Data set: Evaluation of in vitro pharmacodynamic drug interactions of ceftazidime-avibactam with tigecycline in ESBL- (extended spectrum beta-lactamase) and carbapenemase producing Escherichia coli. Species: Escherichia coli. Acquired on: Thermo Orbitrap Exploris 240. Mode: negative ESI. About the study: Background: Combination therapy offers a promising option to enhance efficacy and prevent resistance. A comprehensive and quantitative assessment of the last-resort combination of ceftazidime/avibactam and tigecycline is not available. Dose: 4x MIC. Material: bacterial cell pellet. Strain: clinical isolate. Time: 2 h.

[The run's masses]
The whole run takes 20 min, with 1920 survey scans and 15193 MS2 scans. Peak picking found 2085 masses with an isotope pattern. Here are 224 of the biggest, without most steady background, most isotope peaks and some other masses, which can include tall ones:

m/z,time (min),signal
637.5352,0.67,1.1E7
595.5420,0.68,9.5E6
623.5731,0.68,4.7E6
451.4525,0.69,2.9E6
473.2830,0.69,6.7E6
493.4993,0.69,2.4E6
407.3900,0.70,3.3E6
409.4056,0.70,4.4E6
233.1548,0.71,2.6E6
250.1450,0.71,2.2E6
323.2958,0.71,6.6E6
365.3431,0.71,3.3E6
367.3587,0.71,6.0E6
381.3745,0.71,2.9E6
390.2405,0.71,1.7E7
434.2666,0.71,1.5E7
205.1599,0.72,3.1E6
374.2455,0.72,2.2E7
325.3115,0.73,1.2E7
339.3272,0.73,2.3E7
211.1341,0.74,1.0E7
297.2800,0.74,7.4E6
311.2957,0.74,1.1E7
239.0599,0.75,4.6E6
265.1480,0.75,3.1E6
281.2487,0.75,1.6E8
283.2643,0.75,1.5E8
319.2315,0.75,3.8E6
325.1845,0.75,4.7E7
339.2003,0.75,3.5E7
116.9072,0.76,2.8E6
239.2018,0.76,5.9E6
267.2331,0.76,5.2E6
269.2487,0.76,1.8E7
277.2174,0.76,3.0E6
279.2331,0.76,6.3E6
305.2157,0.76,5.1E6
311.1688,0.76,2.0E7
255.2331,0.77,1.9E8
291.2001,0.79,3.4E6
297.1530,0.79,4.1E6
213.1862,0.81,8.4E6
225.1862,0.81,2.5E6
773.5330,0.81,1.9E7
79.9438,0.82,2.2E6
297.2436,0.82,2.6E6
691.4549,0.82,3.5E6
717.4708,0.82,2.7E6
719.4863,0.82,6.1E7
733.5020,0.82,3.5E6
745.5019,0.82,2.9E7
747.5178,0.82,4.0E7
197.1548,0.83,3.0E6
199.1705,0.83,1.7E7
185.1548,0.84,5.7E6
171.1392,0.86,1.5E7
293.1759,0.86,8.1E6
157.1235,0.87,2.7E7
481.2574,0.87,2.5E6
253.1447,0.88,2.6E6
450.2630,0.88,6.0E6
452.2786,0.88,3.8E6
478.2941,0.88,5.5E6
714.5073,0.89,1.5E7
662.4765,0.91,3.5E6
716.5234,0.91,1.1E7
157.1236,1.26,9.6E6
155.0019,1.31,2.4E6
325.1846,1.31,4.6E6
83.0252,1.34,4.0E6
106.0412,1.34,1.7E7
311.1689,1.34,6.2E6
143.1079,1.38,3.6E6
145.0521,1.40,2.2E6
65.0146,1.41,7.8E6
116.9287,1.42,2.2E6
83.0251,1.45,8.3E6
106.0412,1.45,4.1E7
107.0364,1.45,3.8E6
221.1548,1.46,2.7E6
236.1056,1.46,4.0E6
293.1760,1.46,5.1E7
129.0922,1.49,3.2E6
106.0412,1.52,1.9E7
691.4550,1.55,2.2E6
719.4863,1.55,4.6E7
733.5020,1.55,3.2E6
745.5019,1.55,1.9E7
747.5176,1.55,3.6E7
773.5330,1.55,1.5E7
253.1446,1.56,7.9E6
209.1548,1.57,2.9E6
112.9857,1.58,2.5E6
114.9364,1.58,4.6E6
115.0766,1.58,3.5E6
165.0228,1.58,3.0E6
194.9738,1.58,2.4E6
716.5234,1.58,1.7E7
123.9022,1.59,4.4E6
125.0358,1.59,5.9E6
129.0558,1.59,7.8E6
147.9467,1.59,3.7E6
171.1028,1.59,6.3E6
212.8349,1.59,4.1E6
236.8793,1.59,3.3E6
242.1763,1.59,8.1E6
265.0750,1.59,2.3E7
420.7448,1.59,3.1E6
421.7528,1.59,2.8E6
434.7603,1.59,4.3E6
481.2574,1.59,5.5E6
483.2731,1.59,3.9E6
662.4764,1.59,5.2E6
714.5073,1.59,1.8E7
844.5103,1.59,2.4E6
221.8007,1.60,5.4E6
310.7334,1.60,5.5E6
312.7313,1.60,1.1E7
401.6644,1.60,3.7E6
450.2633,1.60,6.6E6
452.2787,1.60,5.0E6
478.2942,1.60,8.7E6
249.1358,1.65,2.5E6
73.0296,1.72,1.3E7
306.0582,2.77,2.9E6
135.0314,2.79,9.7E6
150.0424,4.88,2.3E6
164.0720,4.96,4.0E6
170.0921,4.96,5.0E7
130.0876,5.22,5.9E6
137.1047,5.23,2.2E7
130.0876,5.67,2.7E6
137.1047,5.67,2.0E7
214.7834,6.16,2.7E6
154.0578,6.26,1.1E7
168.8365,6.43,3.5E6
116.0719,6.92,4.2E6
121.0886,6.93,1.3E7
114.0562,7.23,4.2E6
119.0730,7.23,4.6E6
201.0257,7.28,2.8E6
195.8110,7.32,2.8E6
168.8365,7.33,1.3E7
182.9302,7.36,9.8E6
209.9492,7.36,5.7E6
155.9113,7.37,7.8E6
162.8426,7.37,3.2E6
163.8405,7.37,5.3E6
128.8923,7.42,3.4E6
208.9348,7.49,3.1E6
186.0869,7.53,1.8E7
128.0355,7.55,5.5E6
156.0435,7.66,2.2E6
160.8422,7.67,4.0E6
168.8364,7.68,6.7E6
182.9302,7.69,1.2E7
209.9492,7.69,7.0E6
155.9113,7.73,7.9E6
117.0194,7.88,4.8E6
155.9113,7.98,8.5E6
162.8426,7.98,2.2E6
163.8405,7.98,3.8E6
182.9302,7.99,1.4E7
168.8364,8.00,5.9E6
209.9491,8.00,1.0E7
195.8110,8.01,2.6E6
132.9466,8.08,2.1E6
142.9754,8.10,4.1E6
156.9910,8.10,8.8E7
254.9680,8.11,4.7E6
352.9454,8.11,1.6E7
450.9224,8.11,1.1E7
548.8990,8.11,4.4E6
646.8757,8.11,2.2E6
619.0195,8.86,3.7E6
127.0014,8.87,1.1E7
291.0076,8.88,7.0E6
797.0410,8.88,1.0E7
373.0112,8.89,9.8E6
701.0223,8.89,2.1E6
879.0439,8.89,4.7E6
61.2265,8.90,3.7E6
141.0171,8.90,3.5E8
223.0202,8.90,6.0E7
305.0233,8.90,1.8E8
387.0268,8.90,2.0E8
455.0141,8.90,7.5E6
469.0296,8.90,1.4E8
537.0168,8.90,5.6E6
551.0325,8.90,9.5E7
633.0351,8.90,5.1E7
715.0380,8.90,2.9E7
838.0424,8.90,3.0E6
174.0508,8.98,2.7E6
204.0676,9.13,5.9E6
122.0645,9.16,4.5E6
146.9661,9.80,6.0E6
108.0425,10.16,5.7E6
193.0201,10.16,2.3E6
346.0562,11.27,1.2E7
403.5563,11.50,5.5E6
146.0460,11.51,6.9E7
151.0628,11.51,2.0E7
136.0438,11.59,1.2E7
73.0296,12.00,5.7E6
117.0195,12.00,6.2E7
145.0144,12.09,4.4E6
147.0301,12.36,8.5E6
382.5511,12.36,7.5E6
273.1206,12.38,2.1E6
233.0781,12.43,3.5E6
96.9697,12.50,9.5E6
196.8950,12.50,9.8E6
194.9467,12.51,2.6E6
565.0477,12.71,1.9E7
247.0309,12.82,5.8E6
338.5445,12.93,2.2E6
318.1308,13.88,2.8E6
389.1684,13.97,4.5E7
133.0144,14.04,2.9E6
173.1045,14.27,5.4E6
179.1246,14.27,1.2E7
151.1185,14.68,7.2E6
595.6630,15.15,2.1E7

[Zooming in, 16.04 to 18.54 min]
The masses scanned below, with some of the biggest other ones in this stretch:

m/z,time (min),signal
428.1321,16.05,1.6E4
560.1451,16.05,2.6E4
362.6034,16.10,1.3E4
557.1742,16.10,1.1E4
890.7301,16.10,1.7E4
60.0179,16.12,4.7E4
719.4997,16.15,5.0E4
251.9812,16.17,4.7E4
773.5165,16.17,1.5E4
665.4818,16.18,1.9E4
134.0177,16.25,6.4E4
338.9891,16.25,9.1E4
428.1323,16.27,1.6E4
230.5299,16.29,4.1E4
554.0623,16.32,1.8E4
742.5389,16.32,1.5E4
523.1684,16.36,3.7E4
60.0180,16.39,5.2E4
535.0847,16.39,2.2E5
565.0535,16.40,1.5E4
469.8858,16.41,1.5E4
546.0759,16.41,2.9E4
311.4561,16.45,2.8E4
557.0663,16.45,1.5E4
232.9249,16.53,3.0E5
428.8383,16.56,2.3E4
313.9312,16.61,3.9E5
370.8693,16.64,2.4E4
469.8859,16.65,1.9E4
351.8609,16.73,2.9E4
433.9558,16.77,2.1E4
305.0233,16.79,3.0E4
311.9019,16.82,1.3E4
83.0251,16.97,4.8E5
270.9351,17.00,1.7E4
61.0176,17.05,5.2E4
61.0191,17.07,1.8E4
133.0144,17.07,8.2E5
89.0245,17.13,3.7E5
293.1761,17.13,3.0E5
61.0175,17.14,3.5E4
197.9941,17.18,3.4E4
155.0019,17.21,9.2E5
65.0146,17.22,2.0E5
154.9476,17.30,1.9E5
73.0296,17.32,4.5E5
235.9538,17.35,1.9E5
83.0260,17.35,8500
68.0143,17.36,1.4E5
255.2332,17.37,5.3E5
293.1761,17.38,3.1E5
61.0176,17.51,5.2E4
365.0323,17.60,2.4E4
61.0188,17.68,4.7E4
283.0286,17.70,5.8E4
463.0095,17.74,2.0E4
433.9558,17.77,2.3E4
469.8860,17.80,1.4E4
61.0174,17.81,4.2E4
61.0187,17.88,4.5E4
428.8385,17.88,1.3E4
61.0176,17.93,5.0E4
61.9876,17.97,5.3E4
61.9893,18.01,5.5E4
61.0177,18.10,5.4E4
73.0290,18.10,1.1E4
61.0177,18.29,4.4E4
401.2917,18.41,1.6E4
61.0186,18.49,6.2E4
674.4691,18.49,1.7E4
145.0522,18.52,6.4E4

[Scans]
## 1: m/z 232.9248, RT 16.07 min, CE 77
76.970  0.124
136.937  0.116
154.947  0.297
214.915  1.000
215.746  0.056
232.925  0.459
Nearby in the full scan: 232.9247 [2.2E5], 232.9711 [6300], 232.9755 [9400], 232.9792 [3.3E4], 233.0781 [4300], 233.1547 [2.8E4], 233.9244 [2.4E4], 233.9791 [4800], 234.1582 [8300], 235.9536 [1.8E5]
Reads as inorganic or metal-containing ion. Confidence 0.80.

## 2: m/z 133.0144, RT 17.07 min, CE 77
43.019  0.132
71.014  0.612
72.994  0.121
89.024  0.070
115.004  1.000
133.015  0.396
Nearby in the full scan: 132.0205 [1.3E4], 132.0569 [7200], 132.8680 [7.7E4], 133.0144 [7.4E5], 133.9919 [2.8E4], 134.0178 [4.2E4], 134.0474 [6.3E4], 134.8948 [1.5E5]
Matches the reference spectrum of Malic acid. Formula C4H6O5, ion [M-H]-, structure O=C(O)CC(O)C(=O)O. Belongs to Hydroxy acids and derivatives.

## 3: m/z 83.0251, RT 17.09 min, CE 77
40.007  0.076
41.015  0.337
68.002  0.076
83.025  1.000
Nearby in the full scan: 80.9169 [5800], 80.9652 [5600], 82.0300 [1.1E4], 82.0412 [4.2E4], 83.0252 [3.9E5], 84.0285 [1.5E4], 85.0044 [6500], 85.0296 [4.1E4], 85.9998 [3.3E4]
Likely formula C3H4N2O ([M-H]-, ion C3H3N2O-). Confidence 0.99.
Structure candidates for C3H4N2O [M-H]-, most likely first: N-cyanoacetamide, CC(=O)NC#N: 0.43 | other: 0.57

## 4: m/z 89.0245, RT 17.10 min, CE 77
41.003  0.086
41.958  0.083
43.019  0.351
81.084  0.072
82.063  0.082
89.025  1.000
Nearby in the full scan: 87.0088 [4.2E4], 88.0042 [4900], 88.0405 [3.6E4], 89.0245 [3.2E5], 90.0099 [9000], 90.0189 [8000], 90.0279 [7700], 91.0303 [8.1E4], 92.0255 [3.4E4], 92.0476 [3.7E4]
Composition C3H5O3-; not identified further. Confidence 0.99. Likely class: Hydroxy acids and derivatives.

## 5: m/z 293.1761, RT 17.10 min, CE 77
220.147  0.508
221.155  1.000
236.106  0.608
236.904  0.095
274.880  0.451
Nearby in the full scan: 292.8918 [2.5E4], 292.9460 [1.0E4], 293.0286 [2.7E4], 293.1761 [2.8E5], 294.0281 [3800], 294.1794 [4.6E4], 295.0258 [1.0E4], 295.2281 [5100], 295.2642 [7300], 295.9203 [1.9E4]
Composition C17H25O4-; not identified further. Confidence 1.00.
Structure candidates for C17H26O4 [M-H]-, most likely first: Embelin, CCCCCCCC=CCCc1c(O)c(O)cc(O)c1O: 0.10 | other: 0.90

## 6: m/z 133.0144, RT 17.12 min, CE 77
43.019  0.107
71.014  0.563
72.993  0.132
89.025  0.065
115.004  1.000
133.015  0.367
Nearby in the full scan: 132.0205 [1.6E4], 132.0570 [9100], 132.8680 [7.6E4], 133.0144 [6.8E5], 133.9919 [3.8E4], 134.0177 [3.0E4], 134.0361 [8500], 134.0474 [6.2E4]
[M-H]- of Malic acid (C4H6O5); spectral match. O=C(O)CC(O)C(=O)O. Class: Hydroxy acids and derivatives.

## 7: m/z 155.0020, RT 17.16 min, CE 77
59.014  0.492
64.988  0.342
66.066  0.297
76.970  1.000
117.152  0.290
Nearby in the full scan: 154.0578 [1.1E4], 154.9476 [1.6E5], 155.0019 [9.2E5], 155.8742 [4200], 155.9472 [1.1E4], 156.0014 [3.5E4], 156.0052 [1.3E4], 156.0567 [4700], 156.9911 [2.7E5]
Composition C3H7O5S-; not identified further. Confidence 0.91.
Structure candidates for C3H8O5S [M-H]-, most likely first: 2-(trioxidanylperoxysulfanyl)propane, CC(C)SOOOOO: 0.06 | 1-(trioxidanylperoxysulfanyl)propane, CCCSOOOOO: 0.03 | 2-hydroperoxy-1-(trioxidanylsulfanyl)propane, CC(CSOOO)OO: 0.03 | other: 0.88

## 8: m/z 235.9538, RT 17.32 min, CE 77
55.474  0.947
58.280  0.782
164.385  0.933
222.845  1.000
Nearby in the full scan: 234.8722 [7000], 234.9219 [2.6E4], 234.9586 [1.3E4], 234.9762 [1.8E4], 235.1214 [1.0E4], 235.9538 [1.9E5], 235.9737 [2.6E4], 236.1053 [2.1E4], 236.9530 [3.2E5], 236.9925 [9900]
Reads as inorganic or metal-containing ion. A better scan would help confirm this. Confidence 0.78.

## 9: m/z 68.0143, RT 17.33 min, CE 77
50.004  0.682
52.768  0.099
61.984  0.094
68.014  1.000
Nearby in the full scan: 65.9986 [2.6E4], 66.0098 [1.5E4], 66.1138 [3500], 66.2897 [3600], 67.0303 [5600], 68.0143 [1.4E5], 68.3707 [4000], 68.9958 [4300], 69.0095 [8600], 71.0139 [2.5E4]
Likely formula C3H3NO ([M-H]-, ion C3H2NO-). Confidence 0.90.

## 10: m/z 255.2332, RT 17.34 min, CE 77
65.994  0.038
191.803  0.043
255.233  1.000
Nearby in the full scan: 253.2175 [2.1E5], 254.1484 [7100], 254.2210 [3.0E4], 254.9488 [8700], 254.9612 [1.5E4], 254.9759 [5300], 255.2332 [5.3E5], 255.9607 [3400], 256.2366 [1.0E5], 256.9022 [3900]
Composition C16H31O2-; not identified further. A better scan would help confirm this.

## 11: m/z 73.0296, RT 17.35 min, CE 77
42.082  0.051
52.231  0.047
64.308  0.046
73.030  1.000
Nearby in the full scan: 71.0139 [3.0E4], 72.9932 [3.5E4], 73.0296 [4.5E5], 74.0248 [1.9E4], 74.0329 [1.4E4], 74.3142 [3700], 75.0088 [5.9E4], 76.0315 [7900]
Tentative composition C3H5O2-. A better scan would help confirm this.

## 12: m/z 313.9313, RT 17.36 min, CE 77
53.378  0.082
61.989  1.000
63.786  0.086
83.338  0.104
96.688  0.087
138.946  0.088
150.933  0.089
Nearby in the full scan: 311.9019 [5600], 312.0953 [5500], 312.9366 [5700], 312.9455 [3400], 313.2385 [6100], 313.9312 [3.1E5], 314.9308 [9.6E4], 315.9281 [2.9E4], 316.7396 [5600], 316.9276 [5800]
Reads as inorganic or metal-containing ion. A better scan would help confirm this. Confidence 0.78.

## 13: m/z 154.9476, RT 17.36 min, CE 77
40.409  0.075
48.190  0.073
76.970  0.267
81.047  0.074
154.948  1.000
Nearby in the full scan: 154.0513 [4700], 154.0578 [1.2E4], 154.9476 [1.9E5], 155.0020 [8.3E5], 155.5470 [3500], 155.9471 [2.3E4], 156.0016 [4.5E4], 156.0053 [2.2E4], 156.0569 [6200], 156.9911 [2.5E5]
Tentative composition C2H3O4S2-. A better scan would help confirm this. Confidence 0.89. The spectrum may be mixed.

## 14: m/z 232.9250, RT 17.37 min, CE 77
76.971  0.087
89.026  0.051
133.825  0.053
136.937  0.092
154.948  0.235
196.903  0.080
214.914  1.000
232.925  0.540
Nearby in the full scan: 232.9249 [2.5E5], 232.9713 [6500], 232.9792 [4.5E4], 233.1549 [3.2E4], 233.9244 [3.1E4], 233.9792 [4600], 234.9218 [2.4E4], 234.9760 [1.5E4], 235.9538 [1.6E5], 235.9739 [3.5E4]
Reads as inorganic or metal-containing ion. Confidence 0.80.

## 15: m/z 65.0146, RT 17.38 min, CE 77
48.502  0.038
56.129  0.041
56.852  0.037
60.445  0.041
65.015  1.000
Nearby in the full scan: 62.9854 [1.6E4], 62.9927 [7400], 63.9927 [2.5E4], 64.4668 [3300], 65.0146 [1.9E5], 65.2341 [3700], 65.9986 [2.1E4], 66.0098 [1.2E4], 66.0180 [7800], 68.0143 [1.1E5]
Tentative composition C3HN2-. A better scan would help confirm this.

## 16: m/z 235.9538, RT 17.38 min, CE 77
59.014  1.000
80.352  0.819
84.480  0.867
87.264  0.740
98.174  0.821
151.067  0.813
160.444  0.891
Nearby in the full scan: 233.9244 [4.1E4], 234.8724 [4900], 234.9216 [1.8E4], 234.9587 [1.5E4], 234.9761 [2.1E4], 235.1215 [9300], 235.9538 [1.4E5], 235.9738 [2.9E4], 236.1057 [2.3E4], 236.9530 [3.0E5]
Reads as inorganic or metal-containing ion. A better scan would help confirm this. Confidence 0.78.

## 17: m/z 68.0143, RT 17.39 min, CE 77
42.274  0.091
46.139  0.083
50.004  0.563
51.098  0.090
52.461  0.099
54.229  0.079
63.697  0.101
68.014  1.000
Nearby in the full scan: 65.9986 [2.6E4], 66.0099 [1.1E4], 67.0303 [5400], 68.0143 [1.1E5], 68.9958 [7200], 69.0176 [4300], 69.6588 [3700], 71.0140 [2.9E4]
Likely formula C3H3NO ([M-H]-, ion C3H2NO-). A better scan would help confirm this. Confidence 0.84.

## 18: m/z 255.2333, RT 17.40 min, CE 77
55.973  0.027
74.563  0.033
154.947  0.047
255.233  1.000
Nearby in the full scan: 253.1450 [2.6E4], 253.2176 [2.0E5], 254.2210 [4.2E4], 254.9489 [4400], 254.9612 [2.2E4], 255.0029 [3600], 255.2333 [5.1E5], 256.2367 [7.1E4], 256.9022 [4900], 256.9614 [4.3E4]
Composition C16H31O2-; not identified further. A better scan would help confirm this.

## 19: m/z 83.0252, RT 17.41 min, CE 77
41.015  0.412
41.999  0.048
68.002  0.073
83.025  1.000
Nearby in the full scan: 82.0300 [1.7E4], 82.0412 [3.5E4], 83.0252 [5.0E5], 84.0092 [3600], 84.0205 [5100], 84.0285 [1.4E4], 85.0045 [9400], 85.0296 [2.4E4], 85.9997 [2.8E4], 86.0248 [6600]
Likely formula C3H4N2O ([M-H]-, ion C3H3N2O-). Confidence 0.99.
Structure candidates for C3H4N2O [M-H]-, most likely first: N-cyanoacetamide, CC(=O)NC#N: 0.37 | other: 0.63

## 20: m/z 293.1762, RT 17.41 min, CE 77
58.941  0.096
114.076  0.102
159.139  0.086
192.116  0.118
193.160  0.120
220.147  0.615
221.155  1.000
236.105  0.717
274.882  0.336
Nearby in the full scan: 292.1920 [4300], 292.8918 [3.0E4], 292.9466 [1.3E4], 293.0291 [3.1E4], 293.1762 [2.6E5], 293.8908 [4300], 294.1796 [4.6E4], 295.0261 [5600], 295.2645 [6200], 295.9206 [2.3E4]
Best formula C15H22O2 as [M+CH3COO]-; not identified further.

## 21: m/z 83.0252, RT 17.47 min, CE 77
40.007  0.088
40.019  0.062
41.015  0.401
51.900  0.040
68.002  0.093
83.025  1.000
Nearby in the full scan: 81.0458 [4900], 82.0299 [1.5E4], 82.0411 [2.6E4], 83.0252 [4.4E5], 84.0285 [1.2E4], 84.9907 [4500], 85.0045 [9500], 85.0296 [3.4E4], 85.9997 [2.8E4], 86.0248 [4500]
Likely formula C3H4N2O ([M-H]-, ion C3H3N2O-). Confidence 0.98.
Structure candidates for C3H4N2O [M-H]-, most likely first: N-cyanoacetamide, CC(=O)NC#N: 0.43 | other: 0.57

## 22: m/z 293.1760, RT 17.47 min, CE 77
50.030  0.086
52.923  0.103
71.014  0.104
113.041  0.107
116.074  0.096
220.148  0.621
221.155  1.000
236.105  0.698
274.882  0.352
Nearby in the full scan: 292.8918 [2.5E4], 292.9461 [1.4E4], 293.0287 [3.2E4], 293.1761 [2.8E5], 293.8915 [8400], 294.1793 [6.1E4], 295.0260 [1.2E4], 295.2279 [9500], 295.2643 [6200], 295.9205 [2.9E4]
Formula only (level 4): ion C17H25O4-; adduct uncertain.

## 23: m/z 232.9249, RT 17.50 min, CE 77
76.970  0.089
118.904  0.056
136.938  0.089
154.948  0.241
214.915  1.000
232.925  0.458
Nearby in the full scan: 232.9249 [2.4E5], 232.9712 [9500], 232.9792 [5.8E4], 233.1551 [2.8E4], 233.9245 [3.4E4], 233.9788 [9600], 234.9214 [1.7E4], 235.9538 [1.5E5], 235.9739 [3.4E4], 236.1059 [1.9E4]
Reads as inorganic or metal-containing ion. Confidence 0.80.

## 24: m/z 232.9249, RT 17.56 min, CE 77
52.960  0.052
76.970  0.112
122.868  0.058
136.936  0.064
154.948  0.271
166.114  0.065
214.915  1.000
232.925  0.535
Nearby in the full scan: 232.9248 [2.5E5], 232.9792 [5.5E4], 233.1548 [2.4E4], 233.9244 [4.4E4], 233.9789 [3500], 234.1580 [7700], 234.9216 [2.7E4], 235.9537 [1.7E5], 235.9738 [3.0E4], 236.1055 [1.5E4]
Reads as inorganic or metal-containing ion. Confidence 0.80.

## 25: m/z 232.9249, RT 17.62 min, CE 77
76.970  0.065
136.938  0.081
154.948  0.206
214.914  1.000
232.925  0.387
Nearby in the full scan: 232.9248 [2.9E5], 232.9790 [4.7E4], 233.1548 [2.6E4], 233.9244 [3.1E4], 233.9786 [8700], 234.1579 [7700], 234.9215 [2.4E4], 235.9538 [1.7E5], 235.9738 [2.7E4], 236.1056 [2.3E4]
Reads as inorganic or metal-containing ion. Confidence 0.80.

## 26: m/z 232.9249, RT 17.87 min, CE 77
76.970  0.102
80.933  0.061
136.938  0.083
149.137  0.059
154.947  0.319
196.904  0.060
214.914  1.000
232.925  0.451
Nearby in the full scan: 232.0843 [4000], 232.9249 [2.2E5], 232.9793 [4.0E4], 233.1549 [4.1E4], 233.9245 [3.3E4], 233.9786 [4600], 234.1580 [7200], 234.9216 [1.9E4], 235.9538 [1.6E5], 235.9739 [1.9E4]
Reads as inorganic or metal-containing ion. Confidence 0.80.

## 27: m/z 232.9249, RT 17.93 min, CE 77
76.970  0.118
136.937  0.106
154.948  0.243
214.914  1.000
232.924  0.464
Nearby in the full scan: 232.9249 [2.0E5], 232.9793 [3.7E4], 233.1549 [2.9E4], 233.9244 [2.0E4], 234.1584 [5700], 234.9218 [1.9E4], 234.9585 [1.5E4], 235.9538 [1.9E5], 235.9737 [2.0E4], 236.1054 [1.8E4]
Reads as inorganic or metal-containing ion. Confidence 0.80.

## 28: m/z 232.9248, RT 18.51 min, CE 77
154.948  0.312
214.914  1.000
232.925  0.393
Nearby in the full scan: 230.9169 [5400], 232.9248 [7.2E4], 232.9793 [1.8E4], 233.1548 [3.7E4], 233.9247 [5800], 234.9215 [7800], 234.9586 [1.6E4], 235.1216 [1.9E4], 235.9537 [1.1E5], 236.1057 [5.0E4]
Reads as inorganic or metal-containing ion. A better scan would help confirm this. Confidence 0.78.

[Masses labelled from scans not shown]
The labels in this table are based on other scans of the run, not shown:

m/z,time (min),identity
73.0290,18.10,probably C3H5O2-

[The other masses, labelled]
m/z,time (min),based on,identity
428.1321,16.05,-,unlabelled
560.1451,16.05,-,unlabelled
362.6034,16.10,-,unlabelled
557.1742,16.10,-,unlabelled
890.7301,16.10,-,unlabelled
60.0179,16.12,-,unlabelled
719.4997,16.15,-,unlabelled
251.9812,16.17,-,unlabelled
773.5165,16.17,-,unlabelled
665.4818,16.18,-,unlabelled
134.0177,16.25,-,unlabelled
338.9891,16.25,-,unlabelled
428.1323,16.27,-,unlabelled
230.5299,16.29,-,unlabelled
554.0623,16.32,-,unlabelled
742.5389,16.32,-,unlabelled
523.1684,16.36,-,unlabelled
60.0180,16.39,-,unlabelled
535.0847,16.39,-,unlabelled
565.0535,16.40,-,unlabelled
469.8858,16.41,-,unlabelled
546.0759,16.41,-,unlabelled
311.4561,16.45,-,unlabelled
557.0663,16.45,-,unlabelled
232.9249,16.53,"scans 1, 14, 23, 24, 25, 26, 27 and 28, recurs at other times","probably an inorganic or metal-containing ion (perhaps background, or a peak's tail)"
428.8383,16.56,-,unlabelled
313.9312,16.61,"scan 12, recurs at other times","probably an inorganic or metal-containing ion (perhaps background, or a peak's tail)"
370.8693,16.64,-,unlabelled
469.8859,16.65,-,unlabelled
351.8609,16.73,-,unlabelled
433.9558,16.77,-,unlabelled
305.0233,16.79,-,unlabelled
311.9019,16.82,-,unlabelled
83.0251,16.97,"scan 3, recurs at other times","probably C3H4N2O [M-H]- (perhaps background, or a peak's tail)"
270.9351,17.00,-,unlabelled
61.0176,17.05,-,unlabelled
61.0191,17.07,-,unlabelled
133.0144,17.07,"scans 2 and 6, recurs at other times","putatively Malic acid, C4H6O5 [M-H]- (perhaps background, or a peak's tail)"
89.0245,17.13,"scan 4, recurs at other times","C3H5O3- (perhaps background, or a peak's tail)"
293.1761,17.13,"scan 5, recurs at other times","C17H25O4- (perhaps background, or a peak's tail)"
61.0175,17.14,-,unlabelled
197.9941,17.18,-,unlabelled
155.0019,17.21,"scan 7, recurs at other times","C3H7O5S- (perhaps background, or a peak's tail)"
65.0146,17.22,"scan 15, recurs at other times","tentatively C3HN2- (perhaps background, or a peak's tail)"
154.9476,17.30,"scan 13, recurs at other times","tentatively C2H3O4S2- (the spectrum may be mixed) (perhaps background, or a peak's tail)"
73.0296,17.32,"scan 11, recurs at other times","tentatively C3H5O2- (perhaps background, or a peak's tail)"
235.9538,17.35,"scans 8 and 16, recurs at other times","probably an inorganic or metal-containing ion (perhaps background, or a peak's tail)"
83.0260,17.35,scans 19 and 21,probably C3H4N2O [M-H]-
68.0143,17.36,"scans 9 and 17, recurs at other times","probably C3H3NO [M-H]- (perhaps background, or a peak's tail)"
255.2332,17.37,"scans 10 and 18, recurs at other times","probably C16H31O2- (perhaps background, or a peak's tail)"
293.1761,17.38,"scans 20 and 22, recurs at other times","probably C15H22O2 [M+CH3COO]- (perhaps background, or a peak's tail)"
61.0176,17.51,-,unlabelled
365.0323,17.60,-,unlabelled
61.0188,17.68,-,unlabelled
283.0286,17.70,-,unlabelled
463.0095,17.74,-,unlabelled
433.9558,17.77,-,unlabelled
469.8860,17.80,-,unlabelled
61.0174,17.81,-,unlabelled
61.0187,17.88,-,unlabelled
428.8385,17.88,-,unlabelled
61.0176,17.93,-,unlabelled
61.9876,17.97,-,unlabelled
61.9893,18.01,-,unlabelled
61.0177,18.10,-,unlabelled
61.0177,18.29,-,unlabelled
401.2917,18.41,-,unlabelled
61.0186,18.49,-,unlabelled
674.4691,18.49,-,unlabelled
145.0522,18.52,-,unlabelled